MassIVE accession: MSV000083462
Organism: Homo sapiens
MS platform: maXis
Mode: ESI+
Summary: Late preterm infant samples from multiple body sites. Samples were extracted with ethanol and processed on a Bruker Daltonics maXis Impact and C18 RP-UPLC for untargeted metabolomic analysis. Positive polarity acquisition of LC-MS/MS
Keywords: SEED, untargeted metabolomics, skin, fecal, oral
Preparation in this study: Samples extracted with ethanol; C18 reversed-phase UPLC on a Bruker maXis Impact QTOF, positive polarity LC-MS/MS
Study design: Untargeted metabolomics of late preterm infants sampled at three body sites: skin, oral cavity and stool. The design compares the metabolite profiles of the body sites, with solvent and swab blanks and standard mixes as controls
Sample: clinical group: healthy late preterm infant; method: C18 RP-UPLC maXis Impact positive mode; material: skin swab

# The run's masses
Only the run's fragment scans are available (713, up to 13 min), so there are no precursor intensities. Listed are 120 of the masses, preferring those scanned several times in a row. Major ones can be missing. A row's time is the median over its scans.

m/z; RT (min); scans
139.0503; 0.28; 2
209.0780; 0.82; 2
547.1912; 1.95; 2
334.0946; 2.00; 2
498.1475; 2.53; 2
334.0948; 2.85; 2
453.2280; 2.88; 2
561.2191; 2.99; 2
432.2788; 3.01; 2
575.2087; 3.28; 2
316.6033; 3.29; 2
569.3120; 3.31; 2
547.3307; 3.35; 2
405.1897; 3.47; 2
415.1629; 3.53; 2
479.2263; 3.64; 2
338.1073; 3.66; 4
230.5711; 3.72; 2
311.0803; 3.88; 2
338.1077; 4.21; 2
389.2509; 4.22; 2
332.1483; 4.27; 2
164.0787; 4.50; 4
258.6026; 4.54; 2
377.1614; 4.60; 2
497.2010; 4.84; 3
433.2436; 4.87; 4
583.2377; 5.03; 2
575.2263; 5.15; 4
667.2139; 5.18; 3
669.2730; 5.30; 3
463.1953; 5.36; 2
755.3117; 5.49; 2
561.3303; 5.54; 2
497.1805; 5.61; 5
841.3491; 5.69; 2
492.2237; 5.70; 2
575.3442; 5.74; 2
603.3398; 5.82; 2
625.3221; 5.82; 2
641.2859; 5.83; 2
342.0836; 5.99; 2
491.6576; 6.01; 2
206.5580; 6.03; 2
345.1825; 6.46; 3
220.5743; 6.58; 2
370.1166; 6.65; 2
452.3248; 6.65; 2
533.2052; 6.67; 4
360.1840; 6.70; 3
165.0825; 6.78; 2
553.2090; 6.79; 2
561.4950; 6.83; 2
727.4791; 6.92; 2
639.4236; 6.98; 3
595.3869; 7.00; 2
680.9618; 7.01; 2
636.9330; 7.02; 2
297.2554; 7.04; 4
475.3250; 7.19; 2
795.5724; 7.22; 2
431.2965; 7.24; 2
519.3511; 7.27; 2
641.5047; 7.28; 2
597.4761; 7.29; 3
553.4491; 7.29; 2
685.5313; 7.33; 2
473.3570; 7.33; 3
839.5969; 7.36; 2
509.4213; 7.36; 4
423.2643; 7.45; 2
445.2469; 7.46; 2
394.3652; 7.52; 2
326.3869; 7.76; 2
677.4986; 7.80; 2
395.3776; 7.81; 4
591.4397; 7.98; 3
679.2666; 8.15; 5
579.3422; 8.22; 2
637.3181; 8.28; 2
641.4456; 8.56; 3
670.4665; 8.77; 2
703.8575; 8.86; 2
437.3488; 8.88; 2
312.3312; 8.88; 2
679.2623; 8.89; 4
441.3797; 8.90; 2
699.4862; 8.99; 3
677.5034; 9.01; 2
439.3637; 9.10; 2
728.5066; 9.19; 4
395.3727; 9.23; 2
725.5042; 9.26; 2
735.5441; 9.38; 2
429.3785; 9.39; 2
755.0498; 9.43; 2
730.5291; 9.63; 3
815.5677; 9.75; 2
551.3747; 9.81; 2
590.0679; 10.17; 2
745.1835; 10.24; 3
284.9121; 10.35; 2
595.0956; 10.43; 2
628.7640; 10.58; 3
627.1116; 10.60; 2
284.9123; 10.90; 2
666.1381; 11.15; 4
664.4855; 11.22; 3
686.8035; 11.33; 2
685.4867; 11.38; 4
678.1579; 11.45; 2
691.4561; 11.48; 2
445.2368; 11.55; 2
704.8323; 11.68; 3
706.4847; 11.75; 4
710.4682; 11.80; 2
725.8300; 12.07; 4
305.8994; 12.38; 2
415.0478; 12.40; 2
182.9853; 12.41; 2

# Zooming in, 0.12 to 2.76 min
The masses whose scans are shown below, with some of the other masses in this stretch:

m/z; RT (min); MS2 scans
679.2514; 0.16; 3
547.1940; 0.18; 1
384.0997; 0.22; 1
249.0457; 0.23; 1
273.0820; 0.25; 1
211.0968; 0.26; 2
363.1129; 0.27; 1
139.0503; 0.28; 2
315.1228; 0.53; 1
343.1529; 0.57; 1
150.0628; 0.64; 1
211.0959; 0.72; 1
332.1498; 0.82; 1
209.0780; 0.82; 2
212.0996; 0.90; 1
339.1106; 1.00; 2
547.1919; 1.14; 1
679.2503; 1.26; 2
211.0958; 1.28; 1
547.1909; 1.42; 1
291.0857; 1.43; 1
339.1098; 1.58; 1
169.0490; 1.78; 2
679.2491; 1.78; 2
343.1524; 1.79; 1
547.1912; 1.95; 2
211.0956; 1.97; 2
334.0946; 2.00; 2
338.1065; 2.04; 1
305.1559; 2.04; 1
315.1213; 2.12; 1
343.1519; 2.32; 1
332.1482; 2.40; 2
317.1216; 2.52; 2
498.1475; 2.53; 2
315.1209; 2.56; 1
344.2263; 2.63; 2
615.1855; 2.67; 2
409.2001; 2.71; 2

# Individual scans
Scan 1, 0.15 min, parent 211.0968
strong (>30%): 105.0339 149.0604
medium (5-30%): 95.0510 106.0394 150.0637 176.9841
Likely 2-(2-Hydroxyethoxy)ethyl benzoate, O=C(OCCOCCO)c1ccccc1 (C11H14O4, [M+H]+). Likely class: Benzene and substituted derivatives.
Possible structures for C11H14O4 [M+H]+ (probability):
  0.75 2-(2-Hydroxyethoxy)ethyl benzoate, O=C(OCCOCCO)c1ccccc1
  0.25 not listed

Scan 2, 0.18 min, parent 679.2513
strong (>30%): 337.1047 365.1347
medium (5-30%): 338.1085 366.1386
Candidate ion formulas, none certain: C40H39O10+, score 0.12.

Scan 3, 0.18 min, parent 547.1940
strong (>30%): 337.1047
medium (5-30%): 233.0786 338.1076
Candidate ion formulas, none certain: C26H31N2O11+, score 0.10.

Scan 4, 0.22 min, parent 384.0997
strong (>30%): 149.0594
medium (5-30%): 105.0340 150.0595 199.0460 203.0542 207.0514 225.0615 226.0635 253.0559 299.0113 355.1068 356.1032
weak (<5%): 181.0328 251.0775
No confident match or formula.

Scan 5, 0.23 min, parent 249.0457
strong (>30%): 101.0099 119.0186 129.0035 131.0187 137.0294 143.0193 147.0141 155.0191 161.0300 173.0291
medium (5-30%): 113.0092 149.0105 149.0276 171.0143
Probably not a sample metabolite as such: calcium adduct ion, CaC11H14N2Cl+.

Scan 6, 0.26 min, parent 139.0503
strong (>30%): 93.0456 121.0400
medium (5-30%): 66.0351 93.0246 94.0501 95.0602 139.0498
Fragment formulas: 121.0400 C6H5N2O+, 95.0602 C5H7N2+, 93.0456 C5H5N2+, 66.0351 C4H4N+. Likely Urocanic acid, O=C(O)C=Cc1cnc[nH]1 (C6H6N2O2, [M+H]+). Likely class: Azoles.
Possible structures for C6H6N2O2 [M+H]+ (probability):
  0.88 Urocanic acid, O=C(O)C=Cc1cnc[nH]1
  0.12 not listed

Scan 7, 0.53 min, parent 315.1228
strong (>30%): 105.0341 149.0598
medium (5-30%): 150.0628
Assigned ions: 149.0598 C9H9O2+, 105.0341 C7H5O+. Tentatively Diethylene glycol dibenzoate, O=C(OCCOCCOC(=O)c1ccccc1)c1ccccc1 (C18H18O5, [M+H]+).
Possible structures for C18H18O5 [M+H]+ (probability):
  0.56 Diethylene glycol dibenzoate, O=C(OCCOCCOC(=O)c1ccccc1)c1ccccc1
  0.44 not listed

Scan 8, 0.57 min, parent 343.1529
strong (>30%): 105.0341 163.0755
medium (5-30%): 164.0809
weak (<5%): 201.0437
Tentatively Di(propylene glycol) dibenzoate, CC(COCC(C)OC(=O)c1ccccc1)OC(=O)c1ccccc1 (C20H22O5, [M+H]+). Likely class: Benzene and substituted derivatives.
Possible structures for C20H22O5 [M+H]+ (probability):
  0.61 Di(propylene glycol) dibenzoate, CC(COCC(C)OC(=O)c1ccccc1)OC(=O)c1ccccc1
  0.11 2-(2-benzoyloxypropoxy)propyl benzoate, CC(COC(=O)c1ccccc1)OCC(C)OC(=O)c1ccccc1
  0.10 3-(3-benzoyloxypropoxy)propyl benzoate, O=C(OCCCOCCCOC(=O)c1ccccc1)c1ccccc1
  0.09 2-(1-benzoyloxypropan-2-yloxy)propyl benzoate, CC(COC(=O)c1ccccc1)OC(C)COC(=O)c1ccccc1
  0.09 not listed

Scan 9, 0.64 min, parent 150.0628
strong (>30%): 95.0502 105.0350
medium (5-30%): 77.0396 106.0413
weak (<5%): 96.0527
Ion formula C9H9O2+; adduct and structure open. The selected precursor is its M+1 isotope peak.

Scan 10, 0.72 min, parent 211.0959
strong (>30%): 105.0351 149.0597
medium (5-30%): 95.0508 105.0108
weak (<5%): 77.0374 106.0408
Likely 2-(2-Hydroxyethoxy)ethyl benzoate, O=C(OCCOCCO)c1ccccc1 (C11H14O4, [M+H]+). Likely class: Benzene and substituted derivatives.
Possible structures for C11H14O4 [M+H]+ (probability):
  0.74 2-(2-Hydroxyethoxy)ethyl benzoate, O=C(OCCOCCO)c1ccccc1
  0.26 not listed

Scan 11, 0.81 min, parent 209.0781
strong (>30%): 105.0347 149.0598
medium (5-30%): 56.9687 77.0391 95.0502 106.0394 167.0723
Tentative composition C9H14NaO4+. This scan alone may not settle the call.

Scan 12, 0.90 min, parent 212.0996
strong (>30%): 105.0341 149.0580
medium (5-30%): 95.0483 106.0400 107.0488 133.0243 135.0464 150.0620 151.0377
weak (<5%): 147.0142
Likely 2-(2-Hydroxyethoxy)ethyl benzoate, O=C(OCCOCCO)c1ccccc1 (C11H14O4, [M+H]+). Likely class: Benzene and substituted derivatives. The selected precursor is its M+1 isotope peak.

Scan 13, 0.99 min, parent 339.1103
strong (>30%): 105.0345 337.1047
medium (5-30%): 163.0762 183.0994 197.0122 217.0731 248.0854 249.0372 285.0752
Tentatively Diethylene glycol dibenzoate, O=C(OCCOCCOC(=O)c1ccccc1)c1ccccc1 (C18H18O5, [M+Na]+). The selected precursor is its M+2 isotope peak.

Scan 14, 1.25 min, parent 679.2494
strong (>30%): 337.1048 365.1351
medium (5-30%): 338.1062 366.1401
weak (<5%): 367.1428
Candidate ion formulas, none certain: C29H43O18+, score 0.16.

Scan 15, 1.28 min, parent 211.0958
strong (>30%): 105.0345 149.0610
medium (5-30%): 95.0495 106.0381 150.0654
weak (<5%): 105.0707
Likely 2-(2-Hydroxyethoxy)ethyl benzoate, O=C(OCCOCCO)c1ccccc1 (C11H14O4, [M+H]+).
Possible structures for C11H14O4 [M+H]+ (probability):
  0.75 2-(2-Hydroxyethoxy)ethyl benzoate, O=C(OCCOCCO)c1ccccc1
  0.25 not listed

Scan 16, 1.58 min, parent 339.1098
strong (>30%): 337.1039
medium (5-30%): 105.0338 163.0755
Tentatively Diethylene glycol dibenzoate, O=C(OCCOCCOC(=O)c1ccccc1)c1ccccc1 (C18H18O5, [M+Na]+). The selected precursor is its M+2 isotope peak.

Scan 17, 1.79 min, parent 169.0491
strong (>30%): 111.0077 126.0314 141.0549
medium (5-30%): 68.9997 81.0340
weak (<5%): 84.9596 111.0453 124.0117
Tentatively 2,6-Dimethoxyquinone, COC1=CC(=O)C=C(OC)C1=O (C8H8O4, [M+H]+). Likely class: Organooxygen compounds.
Possible structures for C8H8O4 [M+H]+ (probability):
  0.60 2,6-Dimethoxyquinone, COC1=CC(=O)C=C(OC)C1=O
  0.14 2,5-Dimethoxy-1,4-benzoquinone, COC1=CC(=O)C(OC)=CC1=O
  0.05 4,5-dimethoxycyclohexa-3,5-diene-1,2-dione, COC1=CC(=O)C(=O)C=C1OC
  0.04 3,5-dimethoxycyclohexa-3,5-diene-1,2-dione, COC1=CC(=O)C(=O)C(OC)=C1
  0.17 not listed

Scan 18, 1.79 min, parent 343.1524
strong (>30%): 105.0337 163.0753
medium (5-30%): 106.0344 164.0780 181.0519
Tentatively Di(propylene glycol) dibenzoate, CC(COCC(C)OC(=O)c1ccccc1)OC(=O)c1ccccc1 (C20H22O5, [M+H]+). Likely class: Benzene and substituted derivatives.
Possible structures for C20H22O5 [M+H]+ (probability):
  0.60 Di(propylene glycol) dibenzoate, CC(COCC(C)OC(=O)c1ccccc1)OC(=O)c1ccccc1
  0.11 2-(2-benzoyloxypropoxy)propyl benzoate, CC(COC(=O)c1ccccc1)OCC(C)OC(=O)c1ccccc1
  0.10 3-(3-benzoyloxypropoxy)propyl benzoate, O=C(OCCCOCCCOC(=O)c1ccccc1)c1ccccc1
  0.09 2-(1-benzoyloxypropan-2-yloxy)propyl benzoate, CC(COC(=O)c1ccccc1)OC(C)COC(=O)c1ccccc1
  0.10 not listed

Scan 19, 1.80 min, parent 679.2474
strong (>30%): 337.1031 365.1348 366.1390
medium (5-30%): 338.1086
Candidate ion formulas, none certain: C29H43O18+, score 0.26.

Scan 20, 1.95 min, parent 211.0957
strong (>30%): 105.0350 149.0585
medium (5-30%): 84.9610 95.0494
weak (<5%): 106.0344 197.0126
Likely 2-(2-Hydroxyethoxy)ethyl benzoate, O=C(OCCOCCO)c1ccccc1 (C11H14O4, [M+H]+).
Possible structures for C11H14O4 [M+H]+ (probability):
  0.75 2-(2-Hydroxyethoxy)ethyl benzoate, O=C(OCCOCCO)c1ccccc1
  0.25 not listed

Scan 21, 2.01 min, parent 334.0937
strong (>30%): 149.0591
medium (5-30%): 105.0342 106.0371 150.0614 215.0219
No confident match or formula.

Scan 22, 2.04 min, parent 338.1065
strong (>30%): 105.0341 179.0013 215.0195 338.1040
Tentative composition C18H18NaO5+. The selected precursor is its M+1 isotope peak.

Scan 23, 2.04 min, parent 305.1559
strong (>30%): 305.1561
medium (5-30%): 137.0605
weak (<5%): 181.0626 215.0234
Likely Hexaethylene glycol, OCCOCCOCCOCCOCCOCCO (C12H26O7, [M+Na]+). This ion alone may not settle the call.

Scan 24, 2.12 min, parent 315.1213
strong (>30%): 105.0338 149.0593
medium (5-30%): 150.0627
Likely Diethylene glycol dibenzoate, O=C(OCCOCCOC(=O)c1ccccc1)c1ccccc1 (C18H18O5, [M+H]+). This scan alone may not settle the call.
Possible structures for C18H18O5 [M+H]+ (probability):
  0.81 Diethylene glycol dibenzoate, O=C(OCCOCCOC(=O)c1ccccc1)c1ccccc1
  0.19 not listed

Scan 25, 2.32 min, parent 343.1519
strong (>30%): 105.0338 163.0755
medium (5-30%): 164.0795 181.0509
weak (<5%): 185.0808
Tentatively Di(propylene glycol) dibenzoate, CC(COCC(C)OC(=O)c1ccccc1)OC(=O)c1ccccc1 (C20H22O5, [M+H]+). Likely class: Benzene and substituted derivatives.
Possible structures for C20H22O5 [M+H]+ (probability):
  0.61 Di(propylene glycol) dibenzoate, CC(COCC(C)OC(=O)c1ccccc1)OC(=O)c1ccccc1
  0.11 2-(2-benzoyloxypropoxy)propyl benzoate, CC(COC(=O)c1ccccc1)OCC(C)OC(=O)c1ccccc1
  0.10 3-(3-benzoyloxypropoxy)propyl benzoate, O=C(OCCCOCCCOC(=O)c1ccccc1)c1ccccc1
  0.09 2-(1-benzoyloxypropan-2-yloxy)propyl benzoate, CC(COC(=O)c1ccccc1)OC(C)COC(=O)c1ccccc1
  0.09 not listed

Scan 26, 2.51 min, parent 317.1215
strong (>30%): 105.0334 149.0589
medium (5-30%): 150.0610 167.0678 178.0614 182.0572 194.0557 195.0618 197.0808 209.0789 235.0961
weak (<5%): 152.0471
Tentatively Diethylene glycol dibenzoate, O=C(OCCOCCOC(=O)c1ccccc1)c1ccccc1 (C18H18O5, [M+H]+). The selected precursor is its M+2 isotope peak.

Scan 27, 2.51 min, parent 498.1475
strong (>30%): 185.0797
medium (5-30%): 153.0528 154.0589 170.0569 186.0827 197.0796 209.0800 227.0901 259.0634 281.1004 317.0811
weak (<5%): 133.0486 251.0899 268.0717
Tentative composition C19H29N3NaO9S+. This ion alone may not settle the call.

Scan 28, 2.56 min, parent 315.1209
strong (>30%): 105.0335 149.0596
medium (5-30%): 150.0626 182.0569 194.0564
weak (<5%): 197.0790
Likely Diethylene glycol dibenzoate, O=C(OCCOCCOC(=O)c1ccccc1)c1ccccc1 (C18H18O5, [M+H]+). This scan alone may not settle the call.
Possible structures for C18H18O5 [M+H]+ (probability):
  0.84 Diethylene glycol dibenzoate, O=C(OCCOCCOC(=O)c1ccccc1)c1ccccc1
  0.16 not listed

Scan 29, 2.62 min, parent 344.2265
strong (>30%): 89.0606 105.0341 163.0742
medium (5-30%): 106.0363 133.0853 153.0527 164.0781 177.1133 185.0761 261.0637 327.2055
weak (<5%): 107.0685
Likely heptaethylene glycol, OCCOCCOCCOCCOCCOCCOCCO (C14H30O8, [M+NH4]+). Likely class: Organooxygen compounds.
Possible structures for C14H30O8 [M+NH4]+ (probability):
  0.88 heptaethylene glycol, OCCOCCOCCOCCOCCOCCOCCO
  0.12 not listed

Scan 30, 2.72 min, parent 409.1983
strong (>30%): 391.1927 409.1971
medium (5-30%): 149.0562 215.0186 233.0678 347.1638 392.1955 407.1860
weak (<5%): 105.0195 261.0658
Not annotated.

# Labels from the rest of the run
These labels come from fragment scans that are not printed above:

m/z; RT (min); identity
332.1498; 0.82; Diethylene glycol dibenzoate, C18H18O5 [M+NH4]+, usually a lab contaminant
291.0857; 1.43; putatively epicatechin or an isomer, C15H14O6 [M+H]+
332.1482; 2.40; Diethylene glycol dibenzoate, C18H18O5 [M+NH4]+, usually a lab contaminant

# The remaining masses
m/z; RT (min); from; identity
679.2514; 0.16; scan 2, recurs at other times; unassigned (perhaps background, or a peak's tail)
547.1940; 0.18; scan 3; unassigned
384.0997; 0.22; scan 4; unassigned
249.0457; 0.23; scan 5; probably a calcium adduct ion
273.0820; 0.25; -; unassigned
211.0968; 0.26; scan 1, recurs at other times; likely 2-(2-Hydroxyethoxy)ethyl benzoate, C11H14O4 [M+H]+, usually a lab contaminant (perhaps background, or a peak's tail)
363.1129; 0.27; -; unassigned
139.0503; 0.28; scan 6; likely Urocanic acid, C6H6N2O2 [M+H]+
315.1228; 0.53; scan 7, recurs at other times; tentatively Diethylene glycol dibenzoate, C18H18O5 [M+H]+, usually a lab contaminant (perhaps background, or a peak's tail)
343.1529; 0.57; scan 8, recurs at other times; tentatively Di(propylene glycol) dibenzoate, C20H22O5 [M+H]+, usually a lab contaminant (perhaps background, or a peak's tail)
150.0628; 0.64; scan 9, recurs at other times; perhaps an isotope peak of C9H9O2+ (perhaps background, or a peak's tail)
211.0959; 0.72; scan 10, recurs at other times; likely 2-(2-Hydroxyethoxy)ethyl benzoate, C11H14O4 [M+H]+, usually a lab contaminant (perhaps background, or a peak's tail)
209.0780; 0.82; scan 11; tentatively C9H14NaO4+
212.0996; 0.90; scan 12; perhaps an isotope peak of C11H15O4+
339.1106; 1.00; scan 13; perhaps an isotope peak of C18H18NaO5+
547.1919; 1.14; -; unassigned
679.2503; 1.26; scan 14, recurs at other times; unassigned (perhaps background, or a peak's tail)
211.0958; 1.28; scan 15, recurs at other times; likely 2-(2-Hydroxyethoxy)ethyl benzoate, C11H14O4 [M+H]+, usually a lab contaminant (perhaps background, or a peak's tail)
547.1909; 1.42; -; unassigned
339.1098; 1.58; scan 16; perhaps an isotope peak of C18H18NaO5+
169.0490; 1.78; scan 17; tentatively 2,6-Dimethoxyquinone, C8H8O4 [M+H]+
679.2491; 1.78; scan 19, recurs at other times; unassigned (perhaps background, or a peak's tail)
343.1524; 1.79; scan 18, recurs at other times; tentatively Di(propylene glycol) dibenzoate, C20H22O5 [M+H]+, usually a lab contaminant (perhaps background, or a peak's tail)
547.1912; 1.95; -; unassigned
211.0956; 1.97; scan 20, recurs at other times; likely 2-(2-Hydroxyethoxy)ethyl benzoate, C11H14O4 [M+H]+, usually a lab contaminant (perhaps background, or a peak's tail)
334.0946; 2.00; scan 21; unassigned
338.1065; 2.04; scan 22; perhaps an isotope peak of C18H18NaO5+
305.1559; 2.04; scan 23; likely Hexaethylene glycol, C12H26O7 [M+Na]+, usually a lab contaminant
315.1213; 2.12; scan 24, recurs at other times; likely Diethylene glycol dibenzoate, C18H18O5 [M+H]+, usually a lab contaminant (perhaps background, or a peak's tail)
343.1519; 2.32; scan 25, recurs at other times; tentatively Di(propylene glycol) dibenzoate, C20H22O5 [M+H]+, usually a lab contaminant (perhaps background, or a peak's tail)
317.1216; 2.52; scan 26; perhaps an isotope peak of C18H19O5+
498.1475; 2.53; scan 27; tentatively C19H29N3NaO9S+
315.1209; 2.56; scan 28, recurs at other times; likely Diethylene glycol dibenzoate, C18H18O5 [M+H]+, usually a lab contaminant (perhaps background, or a peak's tail)
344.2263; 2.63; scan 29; likely heptaethylene glycol, C14H30O8 [M+NH4]+, usually a lab contaminant
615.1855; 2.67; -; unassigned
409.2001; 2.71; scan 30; unassigned